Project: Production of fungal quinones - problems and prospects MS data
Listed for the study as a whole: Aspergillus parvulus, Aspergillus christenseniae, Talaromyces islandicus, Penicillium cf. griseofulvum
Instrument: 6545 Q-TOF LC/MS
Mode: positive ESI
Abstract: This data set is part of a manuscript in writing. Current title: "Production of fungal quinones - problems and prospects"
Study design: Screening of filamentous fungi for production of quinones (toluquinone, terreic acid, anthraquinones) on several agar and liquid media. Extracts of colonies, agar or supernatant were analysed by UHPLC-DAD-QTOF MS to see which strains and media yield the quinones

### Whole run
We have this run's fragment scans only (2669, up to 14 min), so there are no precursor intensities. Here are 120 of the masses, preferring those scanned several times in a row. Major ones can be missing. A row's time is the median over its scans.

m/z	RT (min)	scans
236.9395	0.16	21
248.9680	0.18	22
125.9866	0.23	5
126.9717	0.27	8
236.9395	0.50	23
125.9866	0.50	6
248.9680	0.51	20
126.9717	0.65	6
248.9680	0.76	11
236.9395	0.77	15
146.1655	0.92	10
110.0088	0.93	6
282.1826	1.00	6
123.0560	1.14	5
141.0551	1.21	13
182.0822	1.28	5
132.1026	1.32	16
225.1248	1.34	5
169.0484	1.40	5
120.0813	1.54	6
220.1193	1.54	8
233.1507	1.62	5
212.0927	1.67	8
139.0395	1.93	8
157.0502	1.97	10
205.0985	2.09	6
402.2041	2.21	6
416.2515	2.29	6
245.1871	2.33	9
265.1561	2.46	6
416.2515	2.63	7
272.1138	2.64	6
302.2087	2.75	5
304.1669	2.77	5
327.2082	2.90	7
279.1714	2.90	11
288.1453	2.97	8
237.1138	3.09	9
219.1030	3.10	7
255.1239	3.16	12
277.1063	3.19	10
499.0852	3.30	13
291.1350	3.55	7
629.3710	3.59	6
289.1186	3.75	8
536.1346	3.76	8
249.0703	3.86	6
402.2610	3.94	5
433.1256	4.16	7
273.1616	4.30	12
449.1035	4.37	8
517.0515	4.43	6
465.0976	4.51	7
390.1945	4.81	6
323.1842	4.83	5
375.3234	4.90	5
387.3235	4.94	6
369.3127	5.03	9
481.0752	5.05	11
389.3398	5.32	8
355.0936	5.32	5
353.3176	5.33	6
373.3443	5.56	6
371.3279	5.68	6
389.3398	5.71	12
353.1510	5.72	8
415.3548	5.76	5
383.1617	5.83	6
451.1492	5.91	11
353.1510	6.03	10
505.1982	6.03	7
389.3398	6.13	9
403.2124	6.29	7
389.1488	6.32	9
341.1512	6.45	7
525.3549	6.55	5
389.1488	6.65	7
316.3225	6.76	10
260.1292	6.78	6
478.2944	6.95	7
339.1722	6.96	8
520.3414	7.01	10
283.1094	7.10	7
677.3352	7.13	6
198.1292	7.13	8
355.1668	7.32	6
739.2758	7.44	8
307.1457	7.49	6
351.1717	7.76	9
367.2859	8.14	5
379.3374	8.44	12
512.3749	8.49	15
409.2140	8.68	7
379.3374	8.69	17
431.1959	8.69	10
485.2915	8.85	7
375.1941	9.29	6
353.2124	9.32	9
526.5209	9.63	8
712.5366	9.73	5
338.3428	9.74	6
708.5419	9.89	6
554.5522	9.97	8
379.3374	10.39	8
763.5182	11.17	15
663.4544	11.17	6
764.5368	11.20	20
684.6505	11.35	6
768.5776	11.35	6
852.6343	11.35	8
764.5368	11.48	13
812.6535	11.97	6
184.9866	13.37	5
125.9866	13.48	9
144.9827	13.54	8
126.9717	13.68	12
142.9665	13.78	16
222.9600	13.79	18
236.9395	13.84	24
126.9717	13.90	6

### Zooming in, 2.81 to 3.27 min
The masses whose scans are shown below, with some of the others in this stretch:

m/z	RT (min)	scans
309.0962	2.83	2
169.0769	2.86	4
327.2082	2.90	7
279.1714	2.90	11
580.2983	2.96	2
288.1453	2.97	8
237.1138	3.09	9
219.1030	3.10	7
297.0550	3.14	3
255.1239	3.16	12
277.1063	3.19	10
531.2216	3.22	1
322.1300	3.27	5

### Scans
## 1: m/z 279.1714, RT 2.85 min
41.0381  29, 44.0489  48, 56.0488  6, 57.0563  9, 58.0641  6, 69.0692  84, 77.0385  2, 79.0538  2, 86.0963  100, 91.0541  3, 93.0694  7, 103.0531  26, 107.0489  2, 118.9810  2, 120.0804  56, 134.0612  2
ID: H-Ile-Phe, CCC(C)C(N)C(=O)NC(Cc1ccccc1)C(=O)O or a close isomer (C15H22N2O3, [M+H]+). Estimated probability 0.97. Class: Carboxylic acids and derivatives.
Fragment ions:
  41.0381: C3H5+
  44.0489: C2H6N+
  56.0488: C3H6N+
  58.0641: C3H8N+
  69.0692: C5H9+
  86.0963: C5H12N+ loss of C10H11NO3
  93.0694: C7H9+ loss of C8H14N2O3
  103.0531: C8H7+ loss of C7H16N2O3
  120.0804: C8H10N+ loss of C7H13NO3

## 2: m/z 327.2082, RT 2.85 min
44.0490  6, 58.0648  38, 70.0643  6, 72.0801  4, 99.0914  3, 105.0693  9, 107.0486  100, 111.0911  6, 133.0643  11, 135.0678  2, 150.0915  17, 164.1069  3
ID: [M+H]+ of C20H26N2O2; best candidate, uncertain: CN1CC(Cc2ccc(O)cc2)N(C)CC1Cc1ccc(O)cc1. Estimated probability 0.64.
Ranked candidates for C20H26N2O2 [M+H]+:
  CN1CC(Cc2ccc(O)cc2)N(C)CC1Cc1ccc(O)cc1: 64%
  not listed: 36%
Fragment ions:
  44.0490: C2H6N+
  58.0648: C3H8N+
  70.0643: C4H8N+
  105.0693: C8H9+
  107.0486: C7H7O+
  111.0911: C6H11N2+
  133.0643: C9H9O+ loss of C11H18N2O
  150.0915: C9H12NO+ loss of C11H15NO

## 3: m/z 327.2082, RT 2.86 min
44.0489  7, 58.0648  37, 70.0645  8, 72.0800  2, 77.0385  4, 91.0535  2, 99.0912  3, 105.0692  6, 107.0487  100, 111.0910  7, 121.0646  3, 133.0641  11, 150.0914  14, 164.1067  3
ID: [M+H]+ of C20H26N2O2; best candidate, uncertain: CN1CC(Cc2ccc(O)cc2)N(C)CC1Cc1ccc(O)cc1. Estimated probability 0.64.
Ranked candidates for C20H26N2O2 [M+H]+:
  CN1CC(Cc2ccc(O)cc2)N(C)CC1Cc1ccc(O)cc1: 64%
  not listed: 36%
Fragment ions:
  44.0489: C2H6N+
  58.0648: C3H8N+
  70.0645: C4H8N+
  105.0692: C8H9+
  107.0487: C7H7O+
  111.0910: C6H11N2+
  133.0641: C9H9O+ loss of C11H18N2O
  150.0914: C9H12NO+ loss of C11H15NO

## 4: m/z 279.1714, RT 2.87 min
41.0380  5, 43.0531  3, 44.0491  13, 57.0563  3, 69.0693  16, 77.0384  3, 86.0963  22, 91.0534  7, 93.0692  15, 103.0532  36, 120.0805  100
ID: [M+H]+ of C15H22N2O3; a weak lead is 2-[[(2S)-2-amino-3-phenylpropanoyl]amino]hexanoic acid, CCCCC(NC(=O)C(N)Cc1ccccc1)C(=O)O or something close to it. Estimated probability 0.52. Class: Carboxylic acids and derivatives.
Fragment ions:
  41.0380: C3H5+
  44.0491: C2H6N+
  69.0693: C5H9+
  86.0963: C5H12N+ loss of C10H11NO3
  91.0534: C7H7+ loss of C8H16N2O3
  93.0692: C7H9+ loss of C8H14N2O3
  103.0532: C8H7+ loss of C7H16N2O3
  120.0805: C8H10N+ loss of C7H13NO3

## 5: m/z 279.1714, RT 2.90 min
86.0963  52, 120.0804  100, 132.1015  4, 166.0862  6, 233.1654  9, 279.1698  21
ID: [M+H]+ of C15H22N2O3; a weak lead is H-Phe-Leu-OH, CC(C)CC(NC(=O)C(N)Cc1ccccc1)C(=O)O or something close to it. Estimated probability 0.55. Class: Carboxylic acids and derivatives.
Fragment ions:
  86.0963: C5H12N+ loss of C10H11NO3
  120.0804: C8H10N+ loss of C7H13NO3
  166.0862: C9H12NO2+ loss of C6H11NO
  233.1654: C14H21N2O+ loss of CH2O2
  279.1698: C15H23N2O3+ precursor

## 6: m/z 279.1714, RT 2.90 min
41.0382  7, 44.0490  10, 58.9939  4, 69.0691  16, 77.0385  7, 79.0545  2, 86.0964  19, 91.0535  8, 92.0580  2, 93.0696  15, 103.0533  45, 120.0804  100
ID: [M+H]+ of C15H22N2O3; a weak lead is 2-[[(2S)-2-amino-3-phenylpropanoyl]amino]hexanoic acid, CCCCC(NC(=O)C(N)Cc1ccccc1)C(=O)O or something close to it. Estimated probability 0.52. Class: Carboxylic acids and derivatives.
Fragment ions:
  41.0382: C3H5+
  44.0490: C2H6N+
  69.0691: C5H9+
  77.0385: C6H5+
  86.0964: C5H12N+ loss of C10H11NO3
  91.0535: C7H7+ loss of C8H16N2O3
  93.0696: C7H9+ loss of C8H14N2O3
  103.0533: C8H7+ loss of C7H16N2O3
  120.0804: C8H10N+ loss of C7H13NO3

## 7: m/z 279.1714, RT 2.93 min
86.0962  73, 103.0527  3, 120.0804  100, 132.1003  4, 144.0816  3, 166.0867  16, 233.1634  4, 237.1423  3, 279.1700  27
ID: [M+H]+ of C15H22N2O3; a weak lead is H-Phe-Leu-OH, CC(C)CC(NC(=O)C(N)Cc1ccccc1)C(=O)O or something close to it. Estimated probability 0.54. Class: Carboxylic acids and derivatives.
Fragment ions:
  86.0962: C5H12N+ loss of C10H11NO3
  120.0804: C8H10N+ loss of C7H13NO3
  166.0867: C9H12NO2+ loss of C6H11NO
  233.1634: C14H21N2O+ loss of CH2O2
  279.1700: C15H23N2O3+ precursor

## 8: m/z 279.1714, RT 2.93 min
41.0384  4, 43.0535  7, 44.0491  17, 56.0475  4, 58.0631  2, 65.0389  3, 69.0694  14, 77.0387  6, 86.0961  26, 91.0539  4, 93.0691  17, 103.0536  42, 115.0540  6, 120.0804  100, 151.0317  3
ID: [M+H]+ of C15H22N2O3; a weak lead is H-Leu-Phe-OH, CC(C)CC(N)C(=O)NC(Cc1ccccc1)C(=O)O or something close to it. Estimated probability 0.60. Class: Carboxylic acids and derivatives.
Fragment ions:
  41.0384: C3H5+
  43.0535: C3H7+
  44.0491: C2H6N+
  69.0694: C5H9+
  77.0387: C6H5+
  86.0961: C5H12N+ loss of C10H11NO3
  91.0539: C7H7+ loss of C8H16N2O3
  93.0691: C7H9+ loss of C8H14N2O3
  103.0536: C8H7+ loss of C7H16N2O3
  115.0540: C9H7+ loss of C6H16N2O3
  120.0804: C8H10N+ loss of C7H13NO3

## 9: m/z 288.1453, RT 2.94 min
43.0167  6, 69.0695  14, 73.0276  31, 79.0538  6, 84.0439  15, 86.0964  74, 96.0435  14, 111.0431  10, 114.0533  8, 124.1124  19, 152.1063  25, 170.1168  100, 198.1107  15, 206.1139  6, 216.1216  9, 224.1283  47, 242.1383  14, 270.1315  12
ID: Likely formula C13H21NO6 ([M+H]+, ion C13H22NO6+). Estimated probability 0.95. Class: Carboxylic acids and derivatives.
Fragment ions:
  43.0167: C2H3O+
  69.0695: C5H9+
  73.0276: C3H5O2+
  79.0538: C6H7+
  84.0439: C4H6NO+
  86.0964: C5H12N+
  96.0435: C5H6NO+ loss of C8H16O5
  111.0431: C6H7O2+ loss of C7H15NO4
  124.1124: C8H14N+ loss of C5H8O6
  152.1063: C9H14NO+ loss of C4H8O5
  170.1168: C9H16NO2+ loss of C4H6O4
  198.1107: C10H16NO3+ loss of C3H6O3
  216.1216: C10H18NO4+ loss of C3H4O2
  224.1283: C12H18NO3+ loss of CH2O2 + H2O
  242.1383: C12H20NO4+ loss of CH2O2
  270.1315: C13H20NO5+ loss of H2O

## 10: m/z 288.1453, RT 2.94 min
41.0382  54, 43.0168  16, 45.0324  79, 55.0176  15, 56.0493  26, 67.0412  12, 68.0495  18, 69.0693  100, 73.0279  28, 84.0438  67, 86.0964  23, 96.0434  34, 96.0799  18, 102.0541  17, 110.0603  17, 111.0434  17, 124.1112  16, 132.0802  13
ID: Likely formula C13H21NO6 ([M+H]+, ion C13H22NO6+). Estimated probability 0.89. Class: Carboxylic acids and derivatives.
Fragment ions:
  41.0382: C3H5+
  43.0168: C2H3O+
  45.0324: C2H5O+
  55.0176: C3H3O+
  56.0493: C3H6N+
  68.0495: C4H6N+
  69.0693: C5H9+
  73.0279: C3H5O2+
  84.0438: C4H6NO+
  86.0964: C5H12N+
  96.0434: C5H6NO+ loss of C8H16O5
  96.0799: C6H10N+ loss of C7H12O6
  102.0541: C4H8NO2+ loss of C9H14O4
  110.0603: C6H8NO+ loss of C7H14O5
  111.0434: C6H7O2+ loss of C7H15NO4
  124.1112: C8H14N+ loss of C5H8O6
  132.0802: C9H10N+

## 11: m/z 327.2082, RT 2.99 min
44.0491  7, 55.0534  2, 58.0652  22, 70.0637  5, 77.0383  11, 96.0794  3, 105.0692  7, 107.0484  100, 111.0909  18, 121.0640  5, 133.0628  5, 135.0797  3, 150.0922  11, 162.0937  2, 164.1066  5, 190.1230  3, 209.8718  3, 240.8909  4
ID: [M+H]+ of C20H26N2O2; best candidate, uncertain: CN1CC(Cc2ccc(O)cc2)N(C)CC1Cc1ccc(O)cc1. Estimated probability 0.63.
Ranked candidates for C20H26N2O2 [M+H]+:
  CN1CC(Cc2ccc(O)cc2)N(C)CC1Cc1ccc(O)cc1: 63%
  not listed: 37%
Fragment ions:
  44.0491: C2H6N+
  58.0652: C3H8N+
  77.0383: C6H5+
  105.0692: C8H9+
  107.0484: C7H7O+
  111.0909: C6H11N2+
  121.0640: C8H9O+
  164.1066: C10H14NO+ loss of C10H13NO

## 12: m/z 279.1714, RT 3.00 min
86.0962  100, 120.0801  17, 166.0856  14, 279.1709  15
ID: [M+H]+ of C15H22N2O3; a weak lead is H-Leu-Phe-OH, CC(C)CC(N)C(=O)NC(Cc1ccccc1)C(=O)O or something close to it. Estimated probability 0.53. Class: Carboxylic acids and derivatives.
Fragment ions:
  86.0962: C5H12N+ loss of C10H11NO3
  120.0801: C8H10N+ loss of C7H13NO3
  166.0856: C9H12NO2+ loss of C6H11NO
  279.1709: C15H23N2O3+ precursor

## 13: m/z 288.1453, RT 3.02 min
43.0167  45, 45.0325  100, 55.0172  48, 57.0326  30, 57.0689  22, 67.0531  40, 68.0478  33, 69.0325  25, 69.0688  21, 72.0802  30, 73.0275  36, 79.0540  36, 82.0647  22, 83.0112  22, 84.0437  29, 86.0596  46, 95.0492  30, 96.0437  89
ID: Likely formula C13H21NO6 ([M+H]+, ion C13H22NO6+). Estimated probability 0.88. Class: Carboxylic acids and derivatives.
Fragment ions:
  43.0167: C2H3O+
  45.0325: C2H5O+
  55.0172: C3H3O+
  57.0326: C3H5O+
  57.0689: C4H9+
  67.0531: C5H7+
  69.0325: C4H5O+
  69.0688: C5H9+
  72.0802: C4H10N+
  73.0275: C3H5O2+
  79.0540: C6H7+
  82.0647: C5H8N+
  84.0437: C4H6NO+
  86.0596: C4H8NO+
  95.0492: C6H7O+ loss of C7H15NO5
  96.0437: C5H6NO+ loss of C8H16O5

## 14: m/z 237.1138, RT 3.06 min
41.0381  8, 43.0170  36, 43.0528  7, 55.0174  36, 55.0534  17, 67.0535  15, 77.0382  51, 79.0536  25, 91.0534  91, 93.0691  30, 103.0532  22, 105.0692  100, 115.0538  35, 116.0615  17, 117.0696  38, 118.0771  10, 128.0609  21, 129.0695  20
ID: Likely formula C13H16O4 ([M+H]+, ion C13H17O4+). Estimated probability 0.89.
Fragment ions:
  41.0381: C3H5+ loss of C10H12O4
  43.0170: C2H3O+ loss of C11H14O3
  55.0174: C3H3O+ loss of C10H14O3
  55.0534: C4H7+ loss of C9H10O4
  67.0535: C5H7+ loss of C8H10O4
  77.0382: C6H5+ loss of C7H12O4
  79.0536: C6H7+ loss of C7H10O4
  91.0534: C7H7+ loss of C6H10O4
  93.0691: C7H9+ loss of C6H8O4
  103.0532: C8H7+ loss of C5H10O4
  105.0692: C8H9+ loss of C5H8O4
  115.0538: C9H7+ loss of C4H10O4
  116.0615: C9H8+•
  117.0696: C9H9+ loss of C4H8O4
  118.0771: C9H10+•
  128.0609: C10H8+•
  129.0695: C10H9+ loss of C3H8O4

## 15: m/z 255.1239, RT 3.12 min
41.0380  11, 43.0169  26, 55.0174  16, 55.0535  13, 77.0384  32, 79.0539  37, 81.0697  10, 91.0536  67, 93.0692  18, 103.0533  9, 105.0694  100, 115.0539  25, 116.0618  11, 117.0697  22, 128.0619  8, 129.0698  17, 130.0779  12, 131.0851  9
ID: Likely formula C13H18O5 ([M+H]+, ion C13H19O5+). Estimated probability 0.99.
Fragment ions:
  41.0380: C3H5+
  43.0169: C2H3O+
  55.0174: C3H3O+
  55.0535: C4H7+
  77.0384: C6H5+ loss of C7H14O5
  79.0539: C6H7+ loss of C7H12O5
  81.0697: C6H9+ loss of C7H10O5
  91.0536: C7H7+ loss of C6H12O5
  93.0692: C7H9+ loss of C6H10O5
  103.0533: C8H7+ loss of C5H12O5
  105.0694: C8H9+ loss of C5H10O5
  115.0539: C9H7+
  116.0618: C9H8+•
  117.0697: C9H9+ loss of C4H10O5
  129.0698: C10H9+
  130.0779: C10H10+•
  131.0851: C10H11+ loss of C3H8O5

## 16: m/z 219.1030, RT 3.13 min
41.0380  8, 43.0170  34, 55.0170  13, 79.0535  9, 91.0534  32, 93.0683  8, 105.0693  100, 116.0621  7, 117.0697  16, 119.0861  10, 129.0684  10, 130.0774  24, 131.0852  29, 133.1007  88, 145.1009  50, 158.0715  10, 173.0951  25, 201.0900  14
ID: Appears at about the same time as scan 15, and together they fit one molecule, C13H18O5, as [M+H]+ there and [M+H-2H2O]+ here. So this ion is probably C13H15O3+.
Fragment ions:
  41.0380: C3H5+ loss of C10H10O3
  43.0170: C2H3O+ loss of C11H12O2
  55.0170: C3H3O+ loss of C10H12O2
  79.0535: C6H7+ loss of C7H8O3
  91.0534: C7H7+ loss of C6H8O3
  105.0693: C8H9+ loss of C5H6O3
  117.0697: C9H9+ loss of C4H6O3
  119.0861: C9H11+ loss of C4H4O3
  130.0774: C10H10+•
  131.0852: C10H11+ loss of C3H4O3
  133.1007: C10H13+ loss of C3H2O3
  145.1009: C11H13+ loss of C2H2O3
  173.0951: C12H13O+ loss of CH2O2
  201.0900: C13H13O2+ loss of H2O

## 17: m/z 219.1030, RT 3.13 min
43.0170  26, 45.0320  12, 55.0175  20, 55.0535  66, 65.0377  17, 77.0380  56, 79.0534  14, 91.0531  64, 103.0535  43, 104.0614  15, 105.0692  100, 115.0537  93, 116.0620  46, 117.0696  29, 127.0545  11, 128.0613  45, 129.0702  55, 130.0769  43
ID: Appears at about the same time as scan 15, and together they fit one molecule, C13H18O5, as [M+H]+ there and [M+H-2H2O]+ here. So this ion is probably C13H15O3+.
Fragment ions:
  43.0170: C2H3O+ loss of C11H12O2
  55.0175: C3H3O+ loss of C10H12O2
  55.0535: C4H7+ loss of C9H8O3
  65.0377: C5H5+ loss of C8H10O3
  77.0380: C6H5+ loss of C7H10O3
  79.0534: C6H7+ loss of C7H8O3
  91.0531: C7H7+ loss of C6H8O3
  103.0535: C8H7+ loss of C5H8O3
  104.0614: C8H8+•
  105.0692: C8H9+ loss of C5H6O3
  115.0537: C9H7+ loss of C4H8O3
  116.0620: C9H8+•
  117.0696: C9H9+ loss of C4H6O3
  127.0545: C10H7+ loss of C3H8O3
  128.0613: C10H8+•
  129.0702: C10H9+ loss of C3H6O3
  130.0769: C10H10+•

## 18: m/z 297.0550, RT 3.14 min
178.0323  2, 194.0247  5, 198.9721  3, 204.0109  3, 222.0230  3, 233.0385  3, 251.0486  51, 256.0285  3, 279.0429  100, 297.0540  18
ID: Likely formula C12H12N2O5S ([M+H]+, ion C12H13N2O5S+). Estimated probability 0.89.
Ranked candidates for C12H12N2O5S [M+H]+:
  COc1cc2nc(SCC(=O)O)[nH]c(=O)c2cc1OC: 12%
  O=C(O)c1cccc(N=C2NC(=O)C(CO)(CO)S2)c1: 11%
  not listed: 77%
Fragment ions:
  251.0486: C11H11N2O3S+ loss of CH2O2
  279.0429: C12H11N2O4S+ loss of H2O
  297.0540: C12H13N2O5S+ precursor

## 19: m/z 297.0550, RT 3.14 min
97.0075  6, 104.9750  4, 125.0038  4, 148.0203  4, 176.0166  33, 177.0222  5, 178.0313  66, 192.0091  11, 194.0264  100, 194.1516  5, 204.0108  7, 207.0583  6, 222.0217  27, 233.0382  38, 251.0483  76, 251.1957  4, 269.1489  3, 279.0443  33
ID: Likely formula C12H12N2O5S ([M+H]+, ion C12H13N2O5S+). Estimated probability 0.96. Class: Carboxylic acids and derivatives.
Fragment ions:
  176.0166: C9H6NOS+ loss of C3H7NO4
  178.0313: C9H8NOS+ loss of C3H5NO4
  194.0264: C9H8NO2S+ loss of C3H5NO3
  204.0108: C10H6NO2S+ loss of C2H7NO3
  207.0583: C10H11N2OS+ loss of C2H2O4
  222.0217: C10H8NO3S+ loss of C2H5NO2
  233.0382: C11H9N2O2S+ loss of CH2O2 + H2O
  251.0483: C11H11N2O3S+ loss of CH2O2
  279.0443: C12H11N2O4S+ loss of H2O

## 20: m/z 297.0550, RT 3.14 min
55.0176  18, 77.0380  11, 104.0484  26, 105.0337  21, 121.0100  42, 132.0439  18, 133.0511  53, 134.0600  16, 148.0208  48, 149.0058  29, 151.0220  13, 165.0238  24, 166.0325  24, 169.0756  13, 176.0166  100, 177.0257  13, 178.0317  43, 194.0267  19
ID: Likely formula C12H12N2O5S ([M+H]+, ion C12H13N2O5S+). Estimated probability 0.92. Class: Carboxylic acids and derivatives.
Ranked candidates for C12H12N2O5S [M+H]+:
  NC(Cc1cc(O)c2c(c1)SCC(C(=O)O)=N2)C(=O)O: 7%
  O=C(O)CNC(=O)C(O)Cc1cc(O)c2ncsc2c1 (in silico): 4%
  O=CCNC(=O)OCCc1ccc(O)c2[nH]c(=O)sc12: 4%
  not listed: 85%
Fragment ions:
  55.0176: C3H3O+
  77.0380: C6H5+
  104.0484: C7H6N+ loss of C5H7NO5S
  105.0337: C7H5O+ loss of C5H8N2O4S
  121.0100: C7H5S+ loss of C5H8N2O5
  132.0439: C8H6NO+ loss of C4H7NO4S
  133.0511: C8H7NO+•
  134.0600: C8H8NO+ loss of C4H5NO4S
  148.0208: C8H6NS+ loss of C4H7NO5
  149.0058: C8H5OS+ loss of C4H8N2O4
  151.0220: C8H7OS+ loss of C4H6N2O4
  165.0238: C8H7NOS+•
  166.0325: C8H8NOS+ loss of C4H5NO4
  169.0756: C11H9N2+ loss of CH4O5S
  176.0166: C9H6NOS+ loss of C3H7NO4
  178.0317: C9H8NOS+ loss of C3H5NO4
  194.0267: C9H8NO2S+ loss of C3H5NO3

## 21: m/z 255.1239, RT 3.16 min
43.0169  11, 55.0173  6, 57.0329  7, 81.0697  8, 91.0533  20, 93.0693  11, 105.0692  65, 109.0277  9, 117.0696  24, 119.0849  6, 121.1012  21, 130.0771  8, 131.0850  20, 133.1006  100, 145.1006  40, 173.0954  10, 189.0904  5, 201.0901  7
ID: Likely formula C13H18O5 ([M+H]+, ion C13H19O5+). Estimated probability 0.99.
Fragment ions:
  43.0169: C2H3O+
  55.0173: C3H3O+
  57.0329: C3H5O+ loss of C10H14O4
  81.0697: C6H9+ loss of C7H10O5
  91.0533: C7H7+ loss of C6H12O5
  93.0693: C7H9+ loss of C6H10O5
  105.0692: C8H9+ loss of C5H10O5
  109.0277: C6H5O2+ loss of C7H14O3
  117.0696: C9H9+ loss of C4H10O5
  119.0849: C9H11+ loss of C4H8O5
  121.1012: C9H13+ loss of C4H6O5
  131.0850: C10H11+ loss of C3H8O5
  133.1006: C10H13+ loss of C3H6O5
  145.1006: C11H13+ loss of C2H6O5
  173.0954: C12H13O+
  189.0904: C12H13O2+
  201.0901: C13H13O2+ loss of 3 H2O

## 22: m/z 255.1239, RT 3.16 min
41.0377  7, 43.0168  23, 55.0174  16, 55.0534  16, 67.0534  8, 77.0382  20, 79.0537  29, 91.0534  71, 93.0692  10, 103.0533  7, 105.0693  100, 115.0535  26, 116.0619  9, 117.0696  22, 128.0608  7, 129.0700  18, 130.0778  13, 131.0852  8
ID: Likely formula C13H18O5 ([M+H]+, ion C13H19O5+). Estimated probability 0.99.
Fragment ions:
  41.0377: C3H5+
  43.0168: C2H3O+
  55.0174: C3H3O+
  55.0534: C4H7+
  67.0534: C5H7+ loss of C8H12O5
  77.0382: C6H5+ loss of C7H14O5
  79.0537: C6H7+ loss of C7H12O5
  91.0534: C7H7+ loss of C6H12O5
  93.0692: C7H9+ loss of C6H10O5
  103.0533: C8H7+ loss of C5H12O5
  105.0693: C8H9+ loss of C5H10O5
  115.0535: C9H7+
  117.0696: C9H9+ loss of C4H10O5
  129.0700: C10H9+
  130.0778: C10H10+•
  131.0852: C10H11+ loss of C3H8O5

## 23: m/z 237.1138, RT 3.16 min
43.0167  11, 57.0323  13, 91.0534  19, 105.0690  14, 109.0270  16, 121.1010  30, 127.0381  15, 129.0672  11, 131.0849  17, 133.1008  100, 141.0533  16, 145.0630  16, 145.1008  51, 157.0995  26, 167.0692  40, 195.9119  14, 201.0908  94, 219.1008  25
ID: Comes out with scan 15, and the two masses fit one molecule, C13H18O5, as [M+H]+ there and [M+H-H2O]+ here. That would make the ion C13H17O4+.
Fragment ions:
  43.0167: C2H3O+ loss of C11H14O3
  57.0323: C3H5O+ loss of C10H12O3
  91.0534: C7H7+ loss of C6H10O4
  105.0690: C8H9+ loss of C5H8O4
  109.0270: C6H5O2+ loss of C7H12O2
  121.1010: C9H13+ loss of C4H4O4
  127.0381: C6H7O3+ loss of C7H10O
  131.0849: C10H11+ loss of C3H6O4
  133.1008: C10H13+ loss of C3H4O4
  141.0533: C7H9O3+ loss of C6H8O
  145.1008: C11H13+ loss of C2H4O4
  167.0692: C9H11O3+ loss of C4H6O
  201.0908: C13H13O2+ loss of 2 H2O
  219.1008: C13H15O3+ loss of H2O

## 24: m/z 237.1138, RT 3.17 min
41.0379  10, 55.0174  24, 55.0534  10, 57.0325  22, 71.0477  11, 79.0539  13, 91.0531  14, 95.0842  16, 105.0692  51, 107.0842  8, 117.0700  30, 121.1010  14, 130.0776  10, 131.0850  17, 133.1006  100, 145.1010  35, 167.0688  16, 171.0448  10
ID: Comes out with scan 15, and together they fit one molecule, C13H18O5, as [M+H]+ there and [M+H-H2O]+ here. That would make the ion C13H17O4+.
Fragment ions:
  41.0379: C3H5+ loss of C10H12O4
  55.0174: C3H3O+ loss of C10H14O3
  55.0534: C4H7+ loss of C9H10O4
  57.0325: C3H5O+ loss of C10H12O3
  79.0539: C6H7+ loss of C7H10O4
  91.0531: C7H7+ loss of C6H10O4
  95.0842: C7H11+ loss of C6H6O4
  105.0692: C8H9+ loss of C5H8O4
  107.0842: C8H11+ loss of C5H6O4
  117.0700: C9H9+ loss of C4H8O4
  121.1010: C9H13+ loss of C4H4O4
  130.0776: C10H10+•
  131.0850: C10H11+ loss of C3H6O4
  133.1006: C10H13+ loss of C3H4O4
  145.1010: C11H13+ loss of C2H4O4
  167.0688: C9H11O3+ loss of C4H6O
  171.0448: C11H7O2+

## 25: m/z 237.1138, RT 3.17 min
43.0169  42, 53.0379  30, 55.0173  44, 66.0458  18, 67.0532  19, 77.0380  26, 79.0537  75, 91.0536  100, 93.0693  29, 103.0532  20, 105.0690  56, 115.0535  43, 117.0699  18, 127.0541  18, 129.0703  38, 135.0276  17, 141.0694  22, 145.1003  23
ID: Comes out with scan 15, and the two masses fit one molecule, C13H18O5, as [M+H]+ there and [M+H-H2O]+ here. The ion is then C13H17O4+.
Fragment ions:
  43.0169: C2H3O+ loss of C11H14O3
  53.0379: C4H5+ loss of C9H12O4
  55.0173: C3H3O+ loss of C10H14O3
  67.0532: C5H7+ loss of C8H10O4
  77.0380: C6H5+ loss of C7H12O4
  79.0537: C6H7+ loss of C7H10O4
  91.0536: C7H7+ loss of C6H10O4
  93.0693: C7H9+ loss of C6H8O4
  103.0532: C8H7+ loss of C5H10O4
  105.0690: C8H9+ loss of C5H8O4
  115.0535: C9H7+ loss of C4H10O4
  117.0699: C9H9+ loss of C4H8O4
  127.0541: C10H7+
  129.0703: C10H9+ loss of C3H8O4
  141.0694: C11H9+
  145.1003: C11H13+ loss of C2H4O4

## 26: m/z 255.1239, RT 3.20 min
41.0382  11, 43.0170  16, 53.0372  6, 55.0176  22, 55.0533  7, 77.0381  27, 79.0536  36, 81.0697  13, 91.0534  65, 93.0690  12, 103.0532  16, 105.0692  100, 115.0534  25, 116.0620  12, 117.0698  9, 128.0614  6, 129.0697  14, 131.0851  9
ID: Likely formula C13H18O5 ([M+H]+, ion C13H19O5+). Estimated probability 0.99.
Fragment ions:
  41.0382: C3H5+
  43.0170: C2H3O+
  55.0176: C3H3O+
  55.0533: C4H7+
  77.0381: C6H5+ loss of C7H14O5
  79.0536: C6H7+ loss of C7H12O5
  81.0697: C6H9+ loss of C7H10O5
  91.0534: C7H7+ loss of C6H12O5
  93.0690: C7H9+ loss of C6H10O5
  103.0532: C8H7+ loss of C5H12O5
  105.0692: C8H9+ loss of C5H10O5
  115.0534: C9H7+
  116.0620: C9H8+•
  117.0698: C9H9+ loss of C4H10O5
  129.0697: C10H9+
  131.0851: C10H11+ loss of C3H8O5

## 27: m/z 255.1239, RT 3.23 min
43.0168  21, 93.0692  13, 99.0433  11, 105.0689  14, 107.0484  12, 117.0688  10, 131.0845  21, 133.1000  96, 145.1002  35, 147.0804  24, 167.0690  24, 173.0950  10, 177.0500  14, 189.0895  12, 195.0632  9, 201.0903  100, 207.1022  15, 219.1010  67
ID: Likely formula C13H18O5 ([M+H]+, ion C13H19O5+). Estimated probability 0.94.
Fragment ions:
  43.0168: C2H3O+
  93.0692: C7H9+ loss of C6H10O5
  99.0433: C5H7O2+ loss of C8H12O3
  105.0689: C8H9+ loss of C5H10O5
  107.0484: C7H7O+ loss of C6H12O4
  117.0688: C9H9+ loss of C4H10O5
  131.0845: C10H11+ loss of C3H8O5
  133.1000: C10H13+ loss of C3H6O5
  145.1002: C11H13+ loss of C2H6O5
  147.0804: C10H11O+ loss of C3H8O4
  167.0690: C9H11O3+ loss of C4H8O2
  173.0950: C12H13O+
  189.0895: C12H13O2+
  201.0903: C13H13O2+ loss of 3 H2O
  207.1022: C12H15O3+ loss of CH4O2
  219.1010: C13H15O3+ loss of 2 H2O

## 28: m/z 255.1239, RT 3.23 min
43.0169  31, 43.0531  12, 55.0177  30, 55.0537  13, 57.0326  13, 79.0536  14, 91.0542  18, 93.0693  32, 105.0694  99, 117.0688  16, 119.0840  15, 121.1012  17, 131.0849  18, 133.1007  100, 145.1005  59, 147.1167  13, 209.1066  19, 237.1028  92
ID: Likely formula C13H18O5 ([M+H]+, ion C13H19O5+). Estimated probability 0.94.
Fragment ions:
  43.0169: C2H3O+
  43.0531: C3H7+
  55.0177: C3H3O+
  55.0537: C4H7+
  57.0326: C3H5O+ loss of C10H14O4
  79.0536: C6H7+ loss of C7H12O5
  91.0542: C7H7+ loss of C6H12O5
  93.0693: C7H9+ loss of C6H10O5
  105.0694: C8H9+ loss of C5H10O5
  117.0688: C9H9+ loss of C4H10O5
  121.1012: C9H13+ loss of C4H6O5
  131.0849: C10H11+ loss of C3H8O5
  133.1007: C10H13+ loss of C3H6O5
  145.1005: C11H13+ loss of C2H6O5
  147.1167: C11H15+ loss of C2H4O5

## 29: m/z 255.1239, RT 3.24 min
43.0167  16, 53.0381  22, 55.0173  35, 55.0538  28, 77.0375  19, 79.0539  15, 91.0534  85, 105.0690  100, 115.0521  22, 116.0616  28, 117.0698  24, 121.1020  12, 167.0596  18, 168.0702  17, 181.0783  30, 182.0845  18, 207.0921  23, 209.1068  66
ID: Likely formula C13H18O5 ([M+H]+, ion C13H19O5+). Estimated probability 0.92.
Fragment ions:
  43.0167: C2H3O+
  53.0381: C4H5+
  55.0173: C3H3O+
  55.0538: C4H7+
  77.0375: C6H5+ loss of C7H14O5
  79.0539: C6H7+ loss of C7H12O5
  91.0534: C7H7+ loss of C6H12O5
  105.0690: C8H9+ loss of C5H10O5
  116.0616: C9H8+•
  117.0698: C9H9+ loss of C4H10O5
  121.1020: C9H13+ loss of C4H6O5

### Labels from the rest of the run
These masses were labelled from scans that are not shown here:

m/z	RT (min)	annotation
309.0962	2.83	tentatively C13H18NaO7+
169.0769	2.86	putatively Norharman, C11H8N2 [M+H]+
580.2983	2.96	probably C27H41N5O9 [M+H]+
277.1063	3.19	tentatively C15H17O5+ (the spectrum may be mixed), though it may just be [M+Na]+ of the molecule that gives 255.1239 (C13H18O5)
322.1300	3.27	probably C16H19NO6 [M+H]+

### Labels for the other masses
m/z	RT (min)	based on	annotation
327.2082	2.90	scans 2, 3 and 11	tentatively CN1CC(Cc2ccc(O)cc2)N(C)CC1Cc1ccc(O)cc1, C20H26N2O2 [M+H]+
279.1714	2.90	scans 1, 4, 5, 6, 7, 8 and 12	H-Ile-Phe or an isomer, C15H22N2O3 [M+H]+
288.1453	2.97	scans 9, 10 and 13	probably C13H21NO6 [M+H]+
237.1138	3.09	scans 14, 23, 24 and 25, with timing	probably [M+H-H2O]+ of the molecule that gives 255.1239 (C13H18O5)
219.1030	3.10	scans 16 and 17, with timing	probably [M+H-2H2O]+ of the molecule that gives 255.1239 (C13H18O5)
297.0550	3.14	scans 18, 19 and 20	probably C12H12N2O5S [M+H]+
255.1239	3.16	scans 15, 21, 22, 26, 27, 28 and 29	probably C13H18O5 [M+H]+
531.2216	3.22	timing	probably [2M+Na]+ of the molecule that gives 255.1239 (C13H18O5)

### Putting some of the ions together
- At 3.16 min, 4 masses probably come from one molecule, C13H18O5: 255.1239 [M+H]+, 237.1138 [M+H-H2O]+, 219.1030 [M+H-2H2O]+ and 531.2216 [2M+Na]+.